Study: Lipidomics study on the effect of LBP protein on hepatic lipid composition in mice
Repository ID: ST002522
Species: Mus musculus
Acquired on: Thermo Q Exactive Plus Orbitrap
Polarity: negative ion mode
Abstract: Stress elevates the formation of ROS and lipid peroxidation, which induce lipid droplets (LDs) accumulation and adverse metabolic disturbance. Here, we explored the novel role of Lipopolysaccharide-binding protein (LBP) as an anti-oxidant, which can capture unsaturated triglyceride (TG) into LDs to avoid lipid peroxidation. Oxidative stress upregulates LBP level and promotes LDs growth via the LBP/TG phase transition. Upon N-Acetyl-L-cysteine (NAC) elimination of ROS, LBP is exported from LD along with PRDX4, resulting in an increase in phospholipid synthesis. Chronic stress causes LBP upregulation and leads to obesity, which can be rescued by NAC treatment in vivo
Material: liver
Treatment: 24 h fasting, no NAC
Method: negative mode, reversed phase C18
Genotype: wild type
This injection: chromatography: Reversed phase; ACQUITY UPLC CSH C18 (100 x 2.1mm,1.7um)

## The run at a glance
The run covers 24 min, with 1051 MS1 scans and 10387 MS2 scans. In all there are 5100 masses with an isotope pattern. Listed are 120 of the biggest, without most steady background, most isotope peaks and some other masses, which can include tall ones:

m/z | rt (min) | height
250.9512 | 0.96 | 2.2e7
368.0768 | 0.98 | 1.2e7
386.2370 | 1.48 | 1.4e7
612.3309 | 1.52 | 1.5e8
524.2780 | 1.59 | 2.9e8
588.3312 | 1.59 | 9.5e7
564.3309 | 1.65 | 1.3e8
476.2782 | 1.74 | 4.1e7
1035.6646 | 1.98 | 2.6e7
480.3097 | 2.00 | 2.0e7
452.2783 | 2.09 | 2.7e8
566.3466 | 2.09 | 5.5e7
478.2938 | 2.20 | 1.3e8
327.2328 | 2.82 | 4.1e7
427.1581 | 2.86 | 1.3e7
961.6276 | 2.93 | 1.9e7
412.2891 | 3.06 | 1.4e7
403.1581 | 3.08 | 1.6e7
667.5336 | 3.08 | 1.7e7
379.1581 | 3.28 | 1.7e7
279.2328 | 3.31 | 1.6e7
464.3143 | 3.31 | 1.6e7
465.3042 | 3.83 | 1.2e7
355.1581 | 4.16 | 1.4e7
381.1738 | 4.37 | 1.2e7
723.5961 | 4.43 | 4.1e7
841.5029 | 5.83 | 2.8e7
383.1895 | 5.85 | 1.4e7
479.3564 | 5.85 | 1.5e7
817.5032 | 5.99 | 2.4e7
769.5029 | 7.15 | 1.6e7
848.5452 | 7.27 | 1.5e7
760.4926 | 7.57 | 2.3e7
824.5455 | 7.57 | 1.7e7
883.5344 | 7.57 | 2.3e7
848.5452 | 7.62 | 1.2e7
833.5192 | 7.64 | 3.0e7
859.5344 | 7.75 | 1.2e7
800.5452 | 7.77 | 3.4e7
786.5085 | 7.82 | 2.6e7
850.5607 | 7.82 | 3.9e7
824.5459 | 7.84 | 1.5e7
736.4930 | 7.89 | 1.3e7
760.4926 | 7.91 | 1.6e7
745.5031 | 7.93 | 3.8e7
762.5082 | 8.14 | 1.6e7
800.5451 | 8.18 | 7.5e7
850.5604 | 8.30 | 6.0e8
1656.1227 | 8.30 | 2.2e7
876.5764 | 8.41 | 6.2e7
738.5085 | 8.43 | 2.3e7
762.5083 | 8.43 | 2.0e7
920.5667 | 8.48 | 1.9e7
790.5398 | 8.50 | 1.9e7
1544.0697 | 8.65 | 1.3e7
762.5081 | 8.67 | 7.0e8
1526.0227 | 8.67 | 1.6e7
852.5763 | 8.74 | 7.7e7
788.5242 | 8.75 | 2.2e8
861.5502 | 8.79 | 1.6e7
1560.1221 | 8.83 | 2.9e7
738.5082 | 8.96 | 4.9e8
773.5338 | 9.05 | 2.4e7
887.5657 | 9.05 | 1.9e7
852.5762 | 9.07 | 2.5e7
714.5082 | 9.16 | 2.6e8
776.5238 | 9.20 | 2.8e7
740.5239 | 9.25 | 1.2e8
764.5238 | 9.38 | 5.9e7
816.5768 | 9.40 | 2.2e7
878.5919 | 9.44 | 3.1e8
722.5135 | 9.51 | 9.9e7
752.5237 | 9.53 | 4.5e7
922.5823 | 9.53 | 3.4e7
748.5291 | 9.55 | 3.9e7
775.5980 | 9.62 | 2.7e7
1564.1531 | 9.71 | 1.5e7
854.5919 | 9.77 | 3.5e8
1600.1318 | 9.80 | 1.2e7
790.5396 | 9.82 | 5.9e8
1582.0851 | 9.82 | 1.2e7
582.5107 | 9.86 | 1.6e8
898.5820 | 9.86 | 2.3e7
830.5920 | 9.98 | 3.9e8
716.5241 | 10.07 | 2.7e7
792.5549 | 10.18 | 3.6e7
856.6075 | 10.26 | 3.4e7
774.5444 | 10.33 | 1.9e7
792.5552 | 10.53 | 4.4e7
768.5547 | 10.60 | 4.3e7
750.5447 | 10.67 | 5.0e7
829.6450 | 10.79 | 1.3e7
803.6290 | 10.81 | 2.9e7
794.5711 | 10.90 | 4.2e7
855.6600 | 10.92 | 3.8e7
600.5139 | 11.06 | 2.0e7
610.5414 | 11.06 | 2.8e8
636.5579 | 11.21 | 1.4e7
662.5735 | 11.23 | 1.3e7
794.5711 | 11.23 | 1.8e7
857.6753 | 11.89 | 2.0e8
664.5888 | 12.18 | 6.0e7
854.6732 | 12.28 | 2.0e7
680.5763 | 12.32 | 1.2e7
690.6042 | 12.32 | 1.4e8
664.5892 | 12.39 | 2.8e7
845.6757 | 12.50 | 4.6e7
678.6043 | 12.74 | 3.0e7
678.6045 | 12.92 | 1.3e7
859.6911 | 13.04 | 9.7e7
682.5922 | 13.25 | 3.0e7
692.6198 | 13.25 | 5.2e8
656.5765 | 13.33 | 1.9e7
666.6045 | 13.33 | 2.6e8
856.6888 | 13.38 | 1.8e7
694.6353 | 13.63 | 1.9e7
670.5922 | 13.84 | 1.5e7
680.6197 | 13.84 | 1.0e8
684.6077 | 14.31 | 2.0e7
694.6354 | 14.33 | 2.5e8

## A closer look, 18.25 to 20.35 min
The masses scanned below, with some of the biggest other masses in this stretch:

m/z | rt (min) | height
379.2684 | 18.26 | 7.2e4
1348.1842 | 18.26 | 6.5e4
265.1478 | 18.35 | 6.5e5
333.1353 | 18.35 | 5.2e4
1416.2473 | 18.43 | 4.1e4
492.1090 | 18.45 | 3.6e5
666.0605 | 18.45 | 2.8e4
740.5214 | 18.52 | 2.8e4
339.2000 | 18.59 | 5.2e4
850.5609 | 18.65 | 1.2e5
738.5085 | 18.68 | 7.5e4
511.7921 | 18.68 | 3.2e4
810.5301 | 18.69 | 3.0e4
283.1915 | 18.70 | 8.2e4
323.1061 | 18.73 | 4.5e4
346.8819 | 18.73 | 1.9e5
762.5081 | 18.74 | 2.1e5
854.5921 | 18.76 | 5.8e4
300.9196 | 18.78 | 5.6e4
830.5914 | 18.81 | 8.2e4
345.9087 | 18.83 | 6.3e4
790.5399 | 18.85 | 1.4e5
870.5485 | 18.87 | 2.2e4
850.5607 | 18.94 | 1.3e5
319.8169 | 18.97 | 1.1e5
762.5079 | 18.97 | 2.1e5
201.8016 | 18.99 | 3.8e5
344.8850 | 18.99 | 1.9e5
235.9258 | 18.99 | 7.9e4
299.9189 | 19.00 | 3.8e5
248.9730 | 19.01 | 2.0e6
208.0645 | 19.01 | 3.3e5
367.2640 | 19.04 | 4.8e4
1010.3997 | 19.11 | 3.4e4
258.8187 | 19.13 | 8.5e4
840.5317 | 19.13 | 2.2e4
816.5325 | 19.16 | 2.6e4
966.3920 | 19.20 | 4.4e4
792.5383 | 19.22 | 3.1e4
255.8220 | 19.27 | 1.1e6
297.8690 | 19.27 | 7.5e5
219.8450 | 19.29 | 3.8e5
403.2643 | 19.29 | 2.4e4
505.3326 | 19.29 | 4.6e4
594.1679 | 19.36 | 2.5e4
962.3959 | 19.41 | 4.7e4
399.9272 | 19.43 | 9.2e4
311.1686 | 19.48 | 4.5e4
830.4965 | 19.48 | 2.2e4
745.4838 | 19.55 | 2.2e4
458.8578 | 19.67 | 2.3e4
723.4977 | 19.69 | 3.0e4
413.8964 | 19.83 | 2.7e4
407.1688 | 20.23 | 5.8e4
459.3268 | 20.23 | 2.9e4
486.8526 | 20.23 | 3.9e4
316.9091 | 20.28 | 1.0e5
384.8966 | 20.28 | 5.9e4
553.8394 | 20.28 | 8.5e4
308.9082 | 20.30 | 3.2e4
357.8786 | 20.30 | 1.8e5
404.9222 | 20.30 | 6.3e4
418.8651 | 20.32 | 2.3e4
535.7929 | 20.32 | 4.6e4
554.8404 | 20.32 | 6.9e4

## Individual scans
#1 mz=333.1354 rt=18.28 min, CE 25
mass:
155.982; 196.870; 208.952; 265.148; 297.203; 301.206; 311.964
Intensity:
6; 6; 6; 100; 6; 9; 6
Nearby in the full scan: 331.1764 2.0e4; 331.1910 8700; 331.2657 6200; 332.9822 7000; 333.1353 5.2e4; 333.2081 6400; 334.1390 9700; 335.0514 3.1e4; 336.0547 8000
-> Tentative composition C13H26NaO6S-. This ion alone may not settle the call.
Peaks:
- m/z 265.148 C12H25O4S- (CHNaO2 lost)

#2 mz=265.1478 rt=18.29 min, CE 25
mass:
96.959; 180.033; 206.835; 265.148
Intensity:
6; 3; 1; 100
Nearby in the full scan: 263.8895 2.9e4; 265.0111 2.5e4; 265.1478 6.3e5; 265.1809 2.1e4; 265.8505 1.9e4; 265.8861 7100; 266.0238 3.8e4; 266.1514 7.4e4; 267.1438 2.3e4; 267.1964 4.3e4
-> Tentative composition C12H25O4S-.

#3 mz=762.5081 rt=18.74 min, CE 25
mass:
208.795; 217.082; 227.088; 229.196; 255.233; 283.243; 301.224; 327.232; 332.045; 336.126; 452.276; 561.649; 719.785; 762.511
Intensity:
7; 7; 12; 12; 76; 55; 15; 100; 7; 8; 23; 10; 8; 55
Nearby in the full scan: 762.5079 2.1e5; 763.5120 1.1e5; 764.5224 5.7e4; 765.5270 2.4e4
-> Ion C43H73NO8P-, likely [M-H]- of C43H74NO8P; structure open. Likely class: Glycerophospholipids.
Peaks:
- m/z 229.196 C17H25-
- m/z 255.233 C16H31O2-
- m/z 283.243 C21H31-
- m/z 327.232 C22H31O2-
- m/z 762.511 C43H73NO8P- (precursor)

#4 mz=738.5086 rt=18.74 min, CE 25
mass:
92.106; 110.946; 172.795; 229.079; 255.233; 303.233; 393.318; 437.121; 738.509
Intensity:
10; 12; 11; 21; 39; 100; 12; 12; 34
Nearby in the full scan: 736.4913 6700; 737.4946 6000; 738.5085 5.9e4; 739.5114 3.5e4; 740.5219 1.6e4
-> Ion C41H73NO8P-, likely [M-H]- of C41H74NO8P; structure open.
Peaks:
- m/z 255.233 C16H31O2-
- m/z 303.233 C20H31O2-
- m/z 738.509 C41H73NO8P- (precursor)

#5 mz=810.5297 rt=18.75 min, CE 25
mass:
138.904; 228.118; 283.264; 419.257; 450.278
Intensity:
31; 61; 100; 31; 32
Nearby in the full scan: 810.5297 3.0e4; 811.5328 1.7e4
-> The ion is C44H77NO10P-. Likely class: Glycerophospholipids.
Peaks:
- m/z 283.264 C18H35O2-
- m/z 419.257 C21H40O6P-
- m/z 450.278 C25H41NO4P-

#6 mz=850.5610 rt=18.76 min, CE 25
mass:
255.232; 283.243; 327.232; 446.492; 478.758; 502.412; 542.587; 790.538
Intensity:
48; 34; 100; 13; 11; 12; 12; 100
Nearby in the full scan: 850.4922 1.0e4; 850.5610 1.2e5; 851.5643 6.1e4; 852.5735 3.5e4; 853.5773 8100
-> PC 16:0_22:6, C46H80NO8P, [M+HCOO]-; phosphatidylcholine by its class-specific fragments.
Peaks:
- m/z 255.232 C16H31O2-
- m/z 283.243 C21H31-
- m/z 327.232 C22H31O2-
- m/z 502.412 C28H56NO6-
- m/z 790.538 C45H77NO8P- (C2H4O2 lost)

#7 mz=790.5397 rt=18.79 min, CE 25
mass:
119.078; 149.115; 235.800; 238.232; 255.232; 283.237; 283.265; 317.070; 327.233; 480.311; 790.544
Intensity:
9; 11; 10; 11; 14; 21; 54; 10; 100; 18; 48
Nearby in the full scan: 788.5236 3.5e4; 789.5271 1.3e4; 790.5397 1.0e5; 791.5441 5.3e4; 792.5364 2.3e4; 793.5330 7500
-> Ion C45H77NO8P-, likely [M-H]- of C45H78NO8P; structure open. Likely class: Glycerophospholipids.
Peaks:
- m/z 255.232 C16H31O2-
- m/z 283.265 C18H35O2-
- m/z 327.233 C22H31O2-
- m/z 480.311 C30H42NO4-
- m/z 790.544 C45H77NO8P- (precursor)

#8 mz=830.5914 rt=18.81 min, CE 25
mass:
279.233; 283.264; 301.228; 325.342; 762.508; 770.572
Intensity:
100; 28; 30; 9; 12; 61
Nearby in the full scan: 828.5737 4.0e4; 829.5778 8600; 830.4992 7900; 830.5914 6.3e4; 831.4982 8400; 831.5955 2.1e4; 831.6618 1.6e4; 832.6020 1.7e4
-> phosphatidylcholine; PC 18:0_18:2; C44H84NO8P; [M+HCOO]-. Chain lengths come from the fragments; sn-positions and double-bond positions are open.
Peaks:
- m/z 279.233 C18H31O2-
- m/z 283.264 C18H35O2-
- m/z 770.572 C43H81NO8P- (C2H4O2 lost)

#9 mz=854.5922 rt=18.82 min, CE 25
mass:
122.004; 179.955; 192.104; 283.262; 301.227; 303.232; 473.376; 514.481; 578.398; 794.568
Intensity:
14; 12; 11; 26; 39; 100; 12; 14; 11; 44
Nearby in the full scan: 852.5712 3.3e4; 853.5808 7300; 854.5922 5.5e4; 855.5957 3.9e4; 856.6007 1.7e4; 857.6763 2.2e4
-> Lipid: PC 18:0_20:4 (C46H84NO8P, [M+HCOO]-).
Peaks:
- m/z 303.232 C20H31O2-
- m/z 473.376 C27H54O4P-
- m/z 578.398 C33H57NO5P-
- m/z 794.568 C45H81NO8P- (C2H4O2 lost)

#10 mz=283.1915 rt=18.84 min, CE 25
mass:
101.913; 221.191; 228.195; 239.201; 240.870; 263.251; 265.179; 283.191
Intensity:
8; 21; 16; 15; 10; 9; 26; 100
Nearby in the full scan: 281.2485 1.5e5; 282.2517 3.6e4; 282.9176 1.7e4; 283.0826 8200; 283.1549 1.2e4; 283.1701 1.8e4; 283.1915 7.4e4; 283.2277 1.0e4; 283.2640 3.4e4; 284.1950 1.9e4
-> The ion is C16H27O4-. A better scan would help confirm this. The spectrum may be mixed.

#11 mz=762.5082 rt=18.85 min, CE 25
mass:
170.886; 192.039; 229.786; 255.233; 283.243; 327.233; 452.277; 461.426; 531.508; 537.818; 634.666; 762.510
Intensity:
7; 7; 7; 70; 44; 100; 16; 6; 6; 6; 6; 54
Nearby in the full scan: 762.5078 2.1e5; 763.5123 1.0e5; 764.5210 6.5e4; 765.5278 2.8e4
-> Ion C43H73NO8P-, likely [M-H]- of C43H74NO8P; structure open. Likely class: Glycerophospholipids.
Peaks:
- m/z 255.233 C16H31O2-
- m/z 283.243 C21H31-
- m/z 327.233 C22H31O2-
- m/z 452.277 C21H43NO7P-
- m/z 762.510 C43H73NO8P- (precursor)

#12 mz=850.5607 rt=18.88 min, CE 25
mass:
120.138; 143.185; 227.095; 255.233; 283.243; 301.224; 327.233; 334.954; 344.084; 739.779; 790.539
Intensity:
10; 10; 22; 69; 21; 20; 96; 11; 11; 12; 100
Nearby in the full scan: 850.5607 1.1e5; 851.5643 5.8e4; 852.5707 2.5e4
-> [M+HCOO]- of PC 16:0_22:6, C46H80NO8P (rule-based lipid annotation).
Peaks:
- m/z 227.095 C14H13NO2-•
- m/z 255.233 C16H31O2-
- m/z 283.243 C21H31-
- m/z 327.233 C22H31O2-
- m/z 790.539 C45H77NO8P- (C2H4O2 lost)

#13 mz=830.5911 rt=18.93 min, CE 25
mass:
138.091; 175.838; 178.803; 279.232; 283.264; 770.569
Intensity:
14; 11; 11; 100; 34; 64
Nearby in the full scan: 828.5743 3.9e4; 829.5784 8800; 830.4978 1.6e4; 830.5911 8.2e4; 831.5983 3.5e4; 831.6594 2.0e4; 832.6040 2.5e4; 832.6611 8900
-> Level 3: PC 18:0_18:2 | C44H84NO8P | [M+HCOO]-.
Peaks:
- m/z 279.232 C18H31O2-
- m/z 283.264 C18H35O2-
- m/z 770.569 C43H81NO8P- (C2H4O2 lost)

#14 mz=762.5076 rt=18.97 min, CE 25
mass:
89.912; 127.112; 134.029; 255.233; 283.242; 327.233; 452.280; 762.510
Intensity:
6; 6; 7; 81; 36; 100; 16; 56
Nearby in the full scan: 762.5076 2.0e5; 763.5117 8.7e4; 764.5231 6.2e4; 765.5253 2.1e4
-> Ion C43H73NO8P-, likely [M-H]- of C43H74NO8P; structure open. Likely class: Glycerophospholipids.
Peaks:
- m/z 127.112 C8H15O-
- m/z 255.233 C16H31O2-
- m/z 283.242 C21H31-
- m/z 327.233 C22H31O2-
- m/z 452.280 C28H38NO4-
- m/z 762.510 C43H73NO8P- (precursor)

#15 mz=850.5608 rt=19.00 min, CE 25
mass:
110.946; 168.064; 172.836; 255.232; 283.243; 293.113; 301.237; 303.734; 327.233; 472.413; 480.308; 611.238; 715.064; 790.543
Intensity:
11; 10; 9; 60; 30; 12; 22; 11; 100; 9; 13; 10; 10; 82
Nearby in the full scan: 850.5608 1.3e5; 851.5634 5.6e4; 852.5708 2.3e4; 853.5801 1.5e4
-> [M+HCOO]- of PC 16:0_22:6, C46H80NO8P (rule-based lipid annotation).
Peaks:
- m/z 255.232 C16H31O2-
- m/z 283.243 C21H31-
- m/z 327.233 C22H31O2-
- m/z 480.308 C23H47NO7P-

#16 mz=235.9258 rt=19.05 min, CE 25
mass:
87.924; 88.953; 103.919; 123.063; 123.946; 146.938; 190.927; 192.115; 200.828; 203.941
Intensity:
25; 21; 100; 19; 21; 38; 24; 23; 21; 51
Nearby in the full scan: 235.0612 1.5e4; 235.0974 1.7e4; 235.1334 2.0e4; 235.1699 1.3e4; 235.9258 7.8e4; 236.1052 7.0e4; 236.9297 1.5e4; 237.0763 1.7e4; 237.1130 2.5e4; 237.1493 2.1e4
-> Reads as inorganic or metal-containing ion. The spectrum may be mixed.

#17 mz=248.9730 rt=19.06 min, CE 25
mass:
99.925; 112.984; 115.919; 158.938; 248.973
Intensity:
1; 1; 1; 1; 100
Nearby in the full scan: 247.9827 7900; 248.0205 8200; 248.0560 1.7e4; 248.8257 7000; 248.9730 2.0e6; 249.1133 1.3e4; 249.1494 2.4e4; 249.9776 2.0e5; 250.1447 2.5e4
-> Reads as inorganic or metal-containing ion.

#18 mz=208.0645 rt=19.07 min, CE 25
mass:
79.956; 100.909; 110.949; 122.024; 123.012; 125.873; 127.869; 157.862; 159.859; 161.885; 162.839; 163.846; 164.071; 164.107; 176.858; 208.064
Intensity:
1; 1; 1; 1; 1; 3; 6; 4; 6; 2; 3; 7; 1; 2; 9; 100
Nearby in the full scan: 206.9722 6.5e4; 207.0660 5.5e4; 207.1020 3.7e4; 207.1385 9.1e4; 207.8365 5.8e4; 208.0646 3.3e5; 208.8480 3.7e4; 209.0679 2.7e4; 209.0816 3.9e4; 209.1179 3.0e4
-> Reads as inorganic or metal-containing ion.

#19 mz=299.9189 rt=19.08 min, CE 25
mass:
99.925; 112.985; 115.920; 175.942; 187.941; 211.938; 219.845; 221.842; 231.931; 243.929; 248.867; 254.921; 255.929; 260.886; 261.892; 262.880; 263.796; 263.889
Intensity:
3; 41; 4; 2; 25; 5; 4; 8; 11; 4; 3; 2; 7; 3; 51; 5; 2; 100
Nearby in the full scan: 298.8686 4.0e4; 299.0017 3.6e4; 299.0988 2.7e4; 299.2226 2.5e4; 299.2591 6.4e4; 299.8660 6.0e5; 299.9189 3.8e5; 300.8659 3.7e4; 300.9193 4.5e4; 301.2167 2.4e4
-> Reads as inorganic or metal-containing ion. The spectrum may be mixed.

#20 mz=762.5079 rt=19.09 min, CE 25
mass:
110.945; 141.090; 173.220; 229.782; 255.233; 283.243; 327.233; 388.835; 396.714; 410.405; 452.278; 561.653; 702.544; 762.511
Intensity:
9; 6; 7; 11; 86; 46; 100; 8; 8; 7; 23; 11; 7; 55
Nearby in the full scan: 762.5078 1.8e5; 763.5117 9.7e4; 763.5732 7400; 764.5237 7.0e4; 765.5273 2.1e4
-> Ion C43H73NO8P-, likely [M-H]- of C43H74NO8P; structure open. Likely class: Glycerophospholipids.
Peaks:
- m/z 255.233 C16H31O2-
- m/z 283.243 C21H31-
- m/z 327.233 C22H31O2-
- m/z 452.278 C21H43NO7P-
- m/z 762.511 C43H73NO8P- (precursor)

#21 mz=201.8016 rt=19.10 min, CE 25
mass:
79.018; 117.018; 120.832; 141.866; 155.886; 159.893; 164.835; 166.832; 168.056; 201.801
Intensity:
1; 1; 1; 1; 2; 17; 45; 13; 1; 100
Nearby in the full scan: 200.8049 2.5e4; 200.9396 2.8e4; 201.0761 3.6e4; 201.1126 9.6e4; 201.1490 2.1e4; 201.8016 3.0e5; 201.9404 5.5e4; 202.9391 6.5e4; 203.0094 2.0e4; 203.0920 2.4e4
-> Reads as inorganic or metal-containing ion.

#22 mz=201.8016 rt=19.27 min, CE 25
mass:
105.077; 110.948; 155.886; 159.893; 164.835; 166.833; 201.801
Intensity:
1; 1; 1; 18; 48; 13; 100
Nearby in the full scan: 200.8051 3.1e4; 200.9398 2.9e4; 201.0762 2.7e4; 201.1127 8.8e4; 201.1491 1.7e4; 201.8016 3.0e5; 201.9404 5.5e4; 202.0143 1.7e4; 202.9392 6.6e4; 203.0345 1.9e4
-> Reads as inorganic or metal-containing ion.

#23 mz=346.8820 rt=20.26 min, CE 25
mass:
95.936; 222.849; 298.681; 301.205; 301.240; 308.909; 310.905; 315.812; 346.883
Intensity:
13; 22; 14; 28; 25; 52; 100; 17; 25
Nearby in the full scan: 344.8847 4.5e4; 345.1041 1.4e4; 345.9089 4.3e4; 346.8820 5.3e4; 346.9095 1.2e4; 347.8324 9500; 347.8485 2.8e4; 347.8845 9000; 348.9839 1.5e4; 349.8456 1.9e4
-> Reads as inorganic or metal-containing ion.

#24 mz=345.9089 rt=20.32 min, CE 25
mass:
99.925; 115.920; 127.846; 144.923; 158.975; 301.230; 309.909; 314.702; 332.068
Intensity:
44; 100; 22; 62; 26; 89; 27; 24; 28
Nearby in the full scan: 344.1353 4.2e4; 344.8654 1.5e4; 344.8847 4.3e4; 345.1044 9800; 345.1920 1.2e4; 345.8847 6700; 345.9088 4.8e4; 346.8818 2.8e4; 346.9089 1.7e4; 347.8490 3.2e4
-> Reads as inorganic or metal-containing ion.

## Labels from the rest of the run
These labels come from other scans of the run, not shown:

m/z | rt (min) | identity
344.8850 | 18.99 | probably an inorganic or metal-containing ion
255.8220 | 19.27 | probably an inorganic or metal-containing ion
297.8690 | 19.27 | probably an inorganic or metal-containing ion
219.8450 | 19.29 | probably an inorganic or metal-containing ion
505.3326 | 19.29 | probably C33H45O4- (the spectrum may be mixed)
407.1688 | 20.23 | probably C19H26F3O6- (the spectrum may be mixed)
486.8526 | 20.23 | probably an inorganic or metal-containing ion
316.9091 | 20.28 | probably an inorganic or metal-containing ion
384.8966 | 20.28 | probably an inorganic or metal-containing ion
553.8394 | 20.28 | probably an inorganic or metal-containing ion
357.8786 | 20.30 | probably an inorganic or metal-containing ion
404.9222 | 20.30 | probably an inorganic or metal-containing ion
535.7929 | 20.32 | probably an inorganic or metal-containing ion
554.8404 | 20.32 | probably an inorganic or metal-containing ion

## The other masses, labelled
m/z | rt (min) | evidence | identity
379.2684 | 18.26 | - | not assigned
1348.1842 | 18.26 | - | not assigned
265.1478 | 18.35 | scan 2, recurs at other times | tentatively C12H25O4S- (perhaps background, or a peak's tail)
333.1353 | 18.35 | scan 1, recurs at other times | tentatively C13H26NaO6S- (perhaps background, or a peak's tail)
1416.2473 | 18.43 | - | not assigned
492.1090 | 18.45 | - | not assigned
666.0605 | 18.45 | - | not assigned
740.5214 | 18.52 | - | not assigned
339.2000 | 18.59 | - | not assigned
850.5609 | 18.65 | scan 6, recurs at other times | PC 16:0_22:6, C46H80NO8P [M+HCOO]- (perhaps background, or a peak's tail)
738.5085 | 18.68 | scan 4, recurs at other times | probably C41H74NO8P [M-H]- (perhaps background, or a peak's tail)
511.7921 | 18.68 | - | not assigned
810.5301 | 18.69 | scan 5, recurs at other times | C44H77NO10P- (perhaps background, or a peak's tail)
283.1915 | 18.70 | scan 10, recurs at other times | probably C16H27O4- (the spectrum may be mixed) (perhaps background, or a peak's tail)
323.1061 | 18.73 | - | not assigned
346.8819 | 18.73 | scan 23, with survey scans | probably an isotope peak of 344.8850
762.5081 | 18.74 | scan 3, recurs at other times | probably C43H74NO8P [M-H]- (perhaps background, or a peak's tail)
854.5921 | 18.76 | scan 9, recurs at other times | PC 18:0_20:4, C46H84NO8P [M+HCOO]- (perhaps background, or a peak's tail)
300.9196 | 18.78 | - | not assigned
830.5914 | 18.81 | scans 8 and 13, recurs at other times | PC 18:0_18:2, C44H84NO8P [M+HCOO]- (perhaps background, or a peak's tail)
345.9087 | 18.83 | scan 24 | probably an inorganic or metal-containing ion
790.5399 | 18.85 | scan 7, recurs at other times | probably C45H78NO8P [M-H]- (perhaps background, or a peak's tail)
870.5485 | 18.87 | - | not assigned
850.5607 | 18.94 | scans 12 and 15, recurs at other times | PC 16:0_22:6, C46H80NO8P [M+HCOO]- (perhaps background, or a peak's tail)
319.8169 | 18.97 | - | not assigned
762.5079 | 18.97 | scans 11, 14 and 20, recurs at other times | probably C43H74NO8P [M-H]- (perhaps background, or a peak's tail)
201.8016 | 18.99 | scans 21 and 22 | probably an inorganic or metal-containing ion
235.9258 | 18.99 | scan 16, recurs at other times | probably an inorganic or metal-containing ion (perhaps background, or a peak's tail)
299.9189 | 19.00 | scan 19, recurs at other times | probably an inorganic or metal-containing ion (perhaps background, or a peak's tail)
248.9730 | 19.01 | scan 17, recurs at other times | probably an inorganic or metal-containing ion (perhaps background, or a peak's tail)
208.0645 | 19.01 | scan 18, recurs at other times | probably an inorganic or metal-containing ion (perhaps background, or a peak's tail)
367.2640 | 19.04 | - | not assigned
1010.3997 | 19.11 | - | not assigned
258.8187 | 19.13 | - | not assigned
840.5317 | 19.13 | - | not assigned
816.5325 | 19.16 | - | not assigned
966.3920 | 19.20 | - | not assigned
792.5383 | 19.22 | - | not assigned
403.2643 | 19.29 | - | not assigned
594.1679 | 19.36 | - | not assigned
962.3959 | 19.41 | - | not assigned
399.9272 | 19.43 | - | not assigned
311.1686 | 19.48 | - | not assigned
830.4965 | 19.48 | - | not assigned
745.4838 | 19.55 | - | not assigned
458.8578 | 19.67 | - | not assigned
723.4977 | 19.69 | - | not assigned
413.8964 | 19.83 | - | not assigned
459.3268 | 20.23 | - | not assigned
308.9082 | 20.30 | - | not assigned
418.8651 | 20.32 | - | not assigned